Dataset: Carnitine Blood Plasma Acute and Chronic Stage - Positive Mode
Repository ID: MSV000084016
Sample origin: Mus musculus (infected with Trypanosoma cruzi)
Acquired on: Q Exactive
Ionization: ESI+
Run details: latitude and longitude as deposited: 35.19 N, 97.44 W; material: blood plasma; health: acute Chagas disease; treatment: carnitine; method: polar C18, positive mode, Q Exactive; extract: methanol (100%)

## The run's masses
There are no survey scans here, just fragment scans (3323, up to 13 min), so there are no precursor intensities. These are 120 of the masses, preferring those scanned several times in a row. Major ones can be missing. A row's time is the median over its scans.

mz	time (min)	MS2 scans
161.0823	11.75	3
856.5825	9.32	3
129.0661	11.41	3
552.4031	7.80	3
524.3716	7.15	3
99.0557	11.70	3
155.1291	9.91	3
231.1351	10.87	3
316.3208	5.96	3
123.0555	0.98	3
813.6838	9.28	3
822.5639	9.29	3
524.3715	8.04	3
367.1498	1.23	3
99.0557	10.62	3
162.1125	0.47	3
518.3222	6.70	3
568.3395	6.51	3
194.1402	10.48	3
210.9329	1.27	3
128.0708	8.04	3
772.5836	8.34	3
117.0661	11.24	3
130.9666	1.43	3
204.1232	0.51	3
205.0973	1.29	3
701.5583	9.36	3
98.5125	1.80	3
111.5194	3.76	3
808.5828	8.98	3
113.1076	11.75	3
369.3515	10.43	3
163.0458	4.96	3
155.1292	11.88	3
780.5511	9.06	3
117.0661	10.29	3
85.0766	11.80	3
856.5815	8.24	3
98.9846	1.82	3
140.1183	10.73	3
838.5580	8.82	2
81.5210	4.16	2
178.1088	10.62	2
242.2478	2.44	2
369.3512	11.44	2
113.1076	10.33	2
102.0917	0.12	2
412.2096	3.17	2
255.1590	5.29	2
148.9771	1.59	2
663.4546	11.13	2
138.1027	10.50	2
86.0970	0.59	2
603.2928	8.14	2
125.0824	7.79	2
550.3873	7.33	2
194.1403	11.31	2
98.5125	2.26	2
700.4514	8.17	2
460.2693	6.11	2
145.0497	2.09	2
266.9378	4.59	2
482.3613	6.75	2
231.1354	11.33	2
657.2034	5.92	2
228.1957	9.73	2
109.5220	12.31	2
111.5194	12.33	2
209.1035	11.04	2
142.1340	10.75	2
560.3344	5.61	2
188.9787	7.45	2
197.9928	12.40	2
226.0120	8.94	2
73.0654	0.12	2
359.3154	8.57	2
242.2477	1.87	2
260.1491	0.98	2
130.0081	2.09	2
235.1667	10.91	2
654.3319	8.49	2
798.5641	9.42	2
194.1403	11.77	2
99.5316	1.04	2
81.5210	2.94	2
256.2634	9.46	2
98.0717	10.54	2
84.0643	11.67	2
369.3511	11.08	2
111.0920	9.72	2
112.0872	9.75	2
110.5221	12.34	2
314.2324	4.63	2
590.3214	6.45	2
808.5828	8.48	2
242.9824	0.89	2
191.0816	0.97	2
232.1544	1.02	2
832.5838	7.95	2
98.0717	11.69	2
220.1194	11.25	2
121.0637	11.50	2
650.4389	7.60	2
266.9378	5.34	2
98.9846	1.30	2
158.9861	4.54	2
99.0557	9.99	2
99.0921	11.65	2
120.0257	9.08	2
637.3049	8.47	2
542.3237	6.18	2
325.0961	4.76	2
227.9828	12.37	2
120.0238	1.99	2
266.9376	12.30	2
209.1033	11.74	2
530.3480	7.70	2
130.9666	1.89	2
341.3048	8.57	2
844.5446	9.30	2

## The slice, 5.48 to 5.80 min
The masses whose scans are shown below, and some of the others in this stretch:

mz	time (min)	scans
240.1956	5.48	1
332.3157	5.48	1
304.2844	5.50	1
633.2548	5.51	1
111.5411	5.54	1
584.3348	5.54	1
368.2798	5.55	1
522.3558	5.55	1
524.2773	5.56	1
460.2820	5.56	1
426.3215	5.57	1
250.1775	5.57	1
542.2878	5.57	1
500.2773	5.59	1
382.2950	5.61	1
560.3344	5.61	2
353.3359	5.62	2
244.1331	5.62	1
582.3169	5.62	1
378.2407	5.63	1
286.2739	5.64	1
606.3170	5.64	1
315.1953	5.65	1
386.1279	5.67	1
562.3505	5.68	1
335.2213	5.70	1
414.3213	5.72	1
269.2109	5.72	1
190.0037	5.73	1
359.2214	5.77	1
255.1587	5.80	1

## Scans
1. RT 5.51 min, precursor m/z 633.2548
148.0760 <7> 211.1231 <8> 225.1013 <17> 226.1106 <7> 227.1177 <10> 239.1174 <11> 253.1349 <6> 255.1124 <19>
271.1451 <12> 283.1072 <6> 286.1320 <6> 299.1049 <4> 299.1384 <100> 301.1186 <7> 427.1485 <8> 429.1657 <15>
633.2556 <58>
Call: Ion formula probably C33H37N4O9+. This spectrum alone may not be enough to confirm it.
Peak formulas, by exact mass:
148.0760 C9H10NO+
211.1231 C14H15N2+
227.1177 C14H15N2O+
253.1349 C16H17N2O+
255.1124 C15H15N2O2+
271.1451 C16H19N2O2+
299.1049 C16H15N2O4+
299.1384 C14H21NO6+•
301.1186 C16H17N2O4+
427.1485 C17H23N4O9+
429.1657 C22H25N2O7+
633.2556 C33H37N4O9+ precursor

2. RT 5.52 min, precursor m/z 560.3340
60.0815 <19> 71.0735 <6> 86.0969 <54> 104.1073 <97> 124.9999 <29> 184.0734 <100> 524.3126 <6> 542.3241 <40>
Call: Likely formula C28H50NO8P ([M+H]+, ion C28H51NO8P+). Class: Glycerophospholipids.
Peak formulas, by exact mass:
60.0815 C3H10N+
86.0969 C5H12N+
104.1073 C5H14NO+
124.9999 C2H6O4P+
184.0734 C5H15NO4P+
524.3126 C28H47NO6P+ (2 H2O lost)
542.3241 C28H49NO7P+ (H2O lost)

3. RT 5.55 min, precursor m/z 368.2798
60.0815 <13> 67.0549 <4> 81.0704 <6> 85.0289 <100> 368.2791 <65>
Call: [M+H]+ of CAR 14:2, C21H37NO4 (rule-based lipid annotation). The chain is known only by its carbons and double bonds.
Peak formulas, by exact mass:
60.0815 C3H10N+
67.0549 C5H7+
81.0704 C6H9+
85.0289 C4H5O2+
368.2791 C21H38NO4+ precursor

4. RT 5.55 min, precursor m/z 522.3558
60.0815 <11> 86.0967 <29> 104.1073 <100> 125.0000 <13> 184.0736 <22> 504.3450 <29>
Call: Composition C26H53NO7P+; not identified further. Class: Glycerophospholipids.
Peak formulas, by exact mass:
60.0815 C3H10N+
86.0967 C5H12N+
104.1073 C5H14NO+
125.0000 C2H6O4P+
184.0736 C5H15NO4P+
504.3450 C26H51NO6P+ (H2O lost)

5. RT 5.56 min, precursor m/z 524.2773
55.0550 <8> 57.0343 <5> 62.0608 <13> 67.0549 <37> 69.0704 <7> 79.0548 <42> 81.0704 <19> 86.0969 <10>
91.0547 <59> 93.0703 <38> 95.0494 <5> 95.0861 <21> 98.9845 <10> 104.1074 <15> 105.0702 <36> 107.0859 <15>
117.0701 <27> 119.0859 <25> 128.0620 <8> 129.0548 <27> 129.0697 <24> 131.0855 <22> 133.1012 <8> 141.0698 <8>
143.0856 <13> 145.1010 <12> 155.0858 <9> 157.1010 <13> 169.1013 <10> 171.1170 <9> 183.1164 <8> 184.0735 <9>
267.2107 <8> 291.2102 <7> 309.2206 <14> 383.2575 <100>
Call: Formula C27H42NO7P ([M+H]+), rings plus double bonds: 8. No structure assigned.
Peak formulas, by exact mass:
55.0550 C4H7+
57.0343 C3H5O+
62.0608 C2H8NO+
67.0549 C5H7+
69.0704 C5H9+
79.0548 C6H7+
81.0704 C6H9+
86.0969 C5H12N+
91.0547 C7H7+
93.0703 C7H9+
95.0494 C6H7O+
95.0861 C7H11+
98.9845 H4O4P+
104.1074 C5H14NO+
105.0702 C8H9+
107.0859 C8H11+
117.0701 C9H9+
119.0859 C9H11+
129.0548 C6H9O3+
129.0697 C10H9+
131.0855 C10H11+
133.1012 C10H13+
141.0698 C11H9+
143.0856 C11H11+
145.1010 C11H13+
155.0858 C12H11+
157.1010 C12H13+
169.1013 C13H13+
171.1170 C13H15+
183.1164 C14H15+
184.0735 C5H15NO4P+
267.2107 C20H27+
291.2102 C15H32O3P+
309.2206 C15H34O4P+

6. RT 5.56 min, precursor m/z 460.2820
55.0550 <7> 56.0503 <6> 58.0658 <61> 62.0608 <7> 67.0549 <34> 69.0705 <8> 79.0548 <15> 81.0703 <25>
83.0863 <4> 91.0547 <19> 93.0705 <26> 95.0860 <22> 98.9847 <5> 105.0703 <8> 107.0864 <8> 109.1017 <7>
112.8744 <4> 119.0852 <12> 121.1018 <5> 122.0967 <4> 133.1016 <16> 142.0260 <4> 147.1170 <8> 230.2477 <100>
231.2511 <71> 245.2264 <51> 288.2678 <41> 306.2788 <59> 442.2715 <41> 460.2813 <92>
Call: Losses from the precursor: H2O to 442.2715. Fragments with one fitting formula: 147.1170 C11H15+, 133.1016 C10H13+, 119.0852 C9H11+, 109.1017 C8H13+, 107.0864 C8H11+, 105.0703 C8H9+, 95.0860 C7H11+, 93.0705 C7H9+, 91.0547 C7H7+, 81.0703 C6H9+, 79.0548 C6H7+, 69.0705 C5H9+, 67.0549 C5H7+, 62.0608 C2H8NO+, 58.0658 C3H8N+, 56.0503 C3H6N+, 55.0550 C4H7+. Possible markers: 91.0547 (benzyl or tropylium). No formula scored well. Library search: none.

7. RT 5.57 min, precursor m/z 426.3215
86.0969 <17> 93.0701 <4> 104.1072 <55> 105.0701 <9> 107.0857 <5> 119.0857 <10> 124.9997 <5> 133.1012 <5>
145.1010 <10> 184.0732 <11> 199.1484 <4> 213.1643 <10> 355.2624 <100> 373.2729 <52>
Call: Composition C24H44NO5+; not identified further.

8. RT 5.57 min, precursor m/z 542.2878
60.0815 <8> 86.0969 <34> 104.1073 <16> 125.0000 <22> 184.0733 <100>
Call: Fragments with one fitting formula: 104.1073 C5H14NO+, 86.0969 C5H12N+, 60.0815 C3H10N+. Possible markers: 104.1073 (choline). Ranked ion formulas (unconfirmed): C27H45NO8P+ 0.49. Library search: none.

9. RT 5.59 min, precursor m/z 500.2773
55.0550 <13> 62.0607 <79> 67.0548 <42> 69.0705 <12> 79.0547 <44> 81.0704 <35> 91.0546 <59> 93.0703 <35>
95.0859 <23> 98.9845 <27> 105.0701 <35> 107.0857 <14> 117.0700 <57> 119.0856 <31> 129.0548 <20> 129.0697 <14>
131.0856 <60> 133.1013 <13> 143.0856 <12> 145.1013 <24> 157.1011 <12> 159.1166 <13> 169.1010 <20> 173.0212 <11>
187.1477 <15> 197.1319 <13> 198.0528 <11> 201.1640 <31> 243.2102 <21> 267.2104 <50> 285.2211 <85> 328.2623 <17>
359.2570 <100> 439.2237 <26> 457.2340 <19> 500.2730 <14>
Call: Composition C25H43NO7P+; not identified further. Class: Glycerophospholipids.
Peak formulas, by exact mass:
55.0550 C4H7+
62.0607 C2H8NO+
67.0548 C5H7+
69.0705 C5H9+
79.0547 C6H7+
81.0704 C6H9+
91.0546 C7H7+
93.0703 C7H9+
95.0859 C7H11+
98.9845 H4O4P+
105.0701 C8H9+
107.0857 C8H11+
117.0700 C9H9+
119.0856 C9H11+
129.0548 C6H9O3+
129.0697 C10H9+
131.0856 C10H11+
133.1013 C10H13+
143.0856 C11H11+
145.1013 C11H13+
157.1011 C12H13+
159.1166 C12H15+
169.1010 C13H13+
173.0212 C3H10O6P+
187.1477 C14H19+
198.0528 C5H13NO5P+
201.1640 C15H21+
285.2211 C20H29O+
439.2237 C23H36O6P+ (C2H7NO lost)
500.2730 C25H43NO7P+ precursor

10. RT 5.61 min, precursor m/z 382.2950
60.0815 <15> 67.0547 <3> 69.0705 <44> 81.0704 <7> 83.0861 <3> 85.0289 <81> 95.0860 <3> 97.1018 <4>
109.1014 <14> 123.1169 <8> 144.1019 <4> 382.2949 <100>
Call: Fragments are those of a acylcarnitine. Mass fits CAR 15:2, C22H39NO4, as [M+H]+.
Peak formulas, by exact mass:
60.0815 C3H10N+
67.0547 C5H7+
69.0705 C5H9+
81.0704 C6H9+
83.0861 C6H11+
85.0289 C4H5O2+
95.0860 C7H11+
97.1018 C7H13+
109.1014 C8H13+
123.1169 C9H15+
144.1019 C7H14NO2+
382.2949 C22H40NO4+ precursor

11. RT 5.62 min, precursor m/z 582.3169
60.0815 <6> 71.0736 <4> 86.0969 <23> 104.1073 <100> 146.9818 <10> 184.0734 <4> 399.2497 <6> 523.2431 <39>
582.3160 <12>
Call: Comes out with scan 2, and together they fit one molecule, C28H50NO8P, as [M+H]+ there and [M+Na]+ here. Probably PC 20:3, C28H50NO8P, as [M+Na]+.
Peak formulas, by exact mass:
60.0815 C3H10N+
86.0969 C5H12N+
104.1073 C5H14NO+
146.9818 C2H5NaO4P+
523.2431 C25H41NaO8P+ (C3H9N lost)
582.3160 C28H50NNaO8P+ precursor

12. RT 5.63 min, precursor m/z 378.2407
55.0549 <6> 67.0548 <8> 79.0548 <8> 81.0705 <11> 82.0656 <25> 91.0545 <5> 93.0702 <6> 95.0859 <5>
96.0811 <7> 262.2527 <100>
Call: Composition C18H37NO5P+; not identified further.

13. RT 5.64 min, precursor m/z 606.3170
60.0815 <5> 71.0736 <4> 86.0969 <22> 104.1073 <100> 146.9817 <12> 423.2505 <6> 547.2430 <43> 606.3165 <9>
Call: A weak lead: PC 22:5, C30H50NO8P, [M+Na]+.
Peak formulas, by exact mass:
60.0815 C3H10N+
86.0969 C5H12N+
104.1073 C5H14NO+
146.9817 C2H5NaO4P+
547.2430 C27H41NaO8P+ (C3H9N lost)
606.3165 C30H50NNaO8P+ precursor

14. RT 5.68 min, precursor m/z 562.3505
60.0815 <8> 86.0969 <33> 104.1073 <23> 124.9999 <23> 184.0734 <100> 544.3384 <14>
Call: Probably PC 20:2, C28H52NO8P, as [M+H]+.
Peak formulas, by exact mass:
60.0815 C3H10N+
86.0969 C5H12N+
104.1073 C5H14NO+
124.9999 C2H6O4P+
184.0734 C5H15NO4P+

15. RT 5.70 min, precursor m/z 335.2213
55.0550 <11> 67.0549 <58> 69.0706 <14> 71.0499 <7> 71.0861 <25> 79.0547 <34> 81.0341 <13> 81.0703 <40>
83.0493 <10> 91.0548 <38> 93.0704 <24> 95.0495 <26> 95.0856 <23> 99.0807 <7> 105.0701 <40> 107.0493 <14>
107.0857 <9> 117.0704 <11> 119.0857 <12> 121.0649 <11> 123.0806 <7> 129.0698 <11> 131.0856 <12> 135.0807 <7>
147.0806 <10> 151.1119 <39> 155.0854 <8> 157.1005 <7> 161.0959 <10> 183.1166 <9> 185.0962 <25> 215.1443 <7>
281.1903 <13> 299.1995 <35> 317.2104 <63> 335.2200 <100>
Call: Losses from the precursor: 3 H2O to 281.1903. Fragments with one fitting formula: 135.0807 C9H11O+, 131.0856 C10H11+, 129.0698 C10H9+, 119.0857 C9H11+, 117.0704 C9H9+, 107.0857 C8H11+, 107.0493 C7H7O+, 105.0701 C8H9+, 99.0807 C6H11O+, 95.0856 C7H11+, 95.0495 C6H7O+, 93.0704 C7H9+, 91.0548 C7H7+, 83.0493 C5H7O+, 81.0703 C6H9+, 81.0341 C5H5O+, 79.0547 C6H7+, 71.0861 C5H11+, 71.0499 C4H7O+, 69.0706 C5H9+, 67.0549 C5H7+, 55.0550 C4H7+. Possible markers: 91.0548 (benzyl or tropylium). No formula scored well. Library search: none.

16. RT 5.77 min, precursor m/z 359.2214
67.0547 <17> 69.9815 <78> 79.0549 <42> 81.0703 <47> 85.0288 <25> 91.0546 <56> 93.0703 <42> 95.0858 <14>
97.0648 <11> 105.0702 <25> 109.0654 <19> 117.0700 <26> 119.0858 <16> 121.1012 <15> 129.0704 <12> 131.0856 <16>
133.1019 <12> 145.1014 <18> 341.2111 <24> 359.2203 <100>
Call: Ion formula probably C20H32NaO4+.
Peak formulas, by exact mass:
67.0547 C5H7+
79.0549 C6H7+
81.0703 C6H9+
85.0288 C4H5O2+
91.0546 C7H7+
93.0703 C7H9+
95.0858 C7H11+
97.0648 C6H9O+
105.0702 C8H9+
109.0654 C7H9O+
117.0700 C9H9+
119.0858 C9H11+
121.1012 C9H13+
129.0704 C10H9+
131.0856 C10H11+
133.1019 C10H13+
145.1014 C11H13+
341.2111 C20H30NaO3+ (H2O lost)
359.2203 C20H32NaO4+ precursor

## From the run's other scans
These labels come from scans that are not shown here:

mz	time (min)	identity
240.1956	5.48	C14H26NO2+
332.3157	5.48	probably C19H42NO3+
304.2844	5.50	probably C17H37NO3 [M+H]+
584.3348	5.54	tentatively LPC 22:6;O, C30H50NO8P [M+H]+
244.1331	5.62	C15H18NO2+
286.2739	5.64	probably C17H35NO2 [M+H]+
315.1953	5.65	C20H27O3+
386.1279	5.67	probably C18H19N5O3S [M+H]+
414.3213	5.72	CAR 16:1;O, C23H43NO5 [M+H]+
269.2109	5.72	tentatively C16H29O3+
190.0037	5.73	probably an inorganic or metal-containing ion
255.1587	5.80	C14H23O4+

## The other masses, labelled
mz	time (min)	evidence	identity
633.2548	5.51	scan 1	tentatively C33H37N4O9+
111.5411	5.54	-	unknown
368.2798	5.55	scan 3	CAR 14:2, C21H37NO4 [M+H]+
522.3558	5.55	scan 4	C26H53NO7P+
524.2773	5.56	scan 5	probably C27H42NO7P [M+H]+
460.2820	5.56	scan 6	unknown
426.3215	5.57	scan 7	probably C24H44NO5+
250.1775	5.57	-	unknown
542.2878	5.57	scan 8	unknown
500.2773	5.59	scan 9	C25H43NO7P+
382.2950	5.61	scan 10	CAR 15:2, C22H39NO4 [M+H]+
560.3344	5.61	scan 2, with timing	probably [M+H]+ of the molecule that gives 582.3169 (likely PC 20:3)
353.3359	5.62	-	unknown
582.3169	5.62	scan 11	likely PC 20:3, C28H50NO8P [M+Na]+
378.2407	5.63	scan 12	probably C18H37NO5P+
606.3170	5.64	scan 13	tentatively PC 22:5, C30H50NO8P [M+Na]+
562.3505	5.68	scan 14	likely PC 20:2, C28H52NO8P [M+H]+
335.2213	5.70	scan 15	unknown
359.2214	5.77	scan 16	tentatively C20H32NaO4+

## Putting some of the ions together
- At 5.62 min, 2 masses probably come from one molecule, likely PC 20:3 (C28H50NO8P): 582.3169 [M+Na]+ and 560.3344 [M+H]+.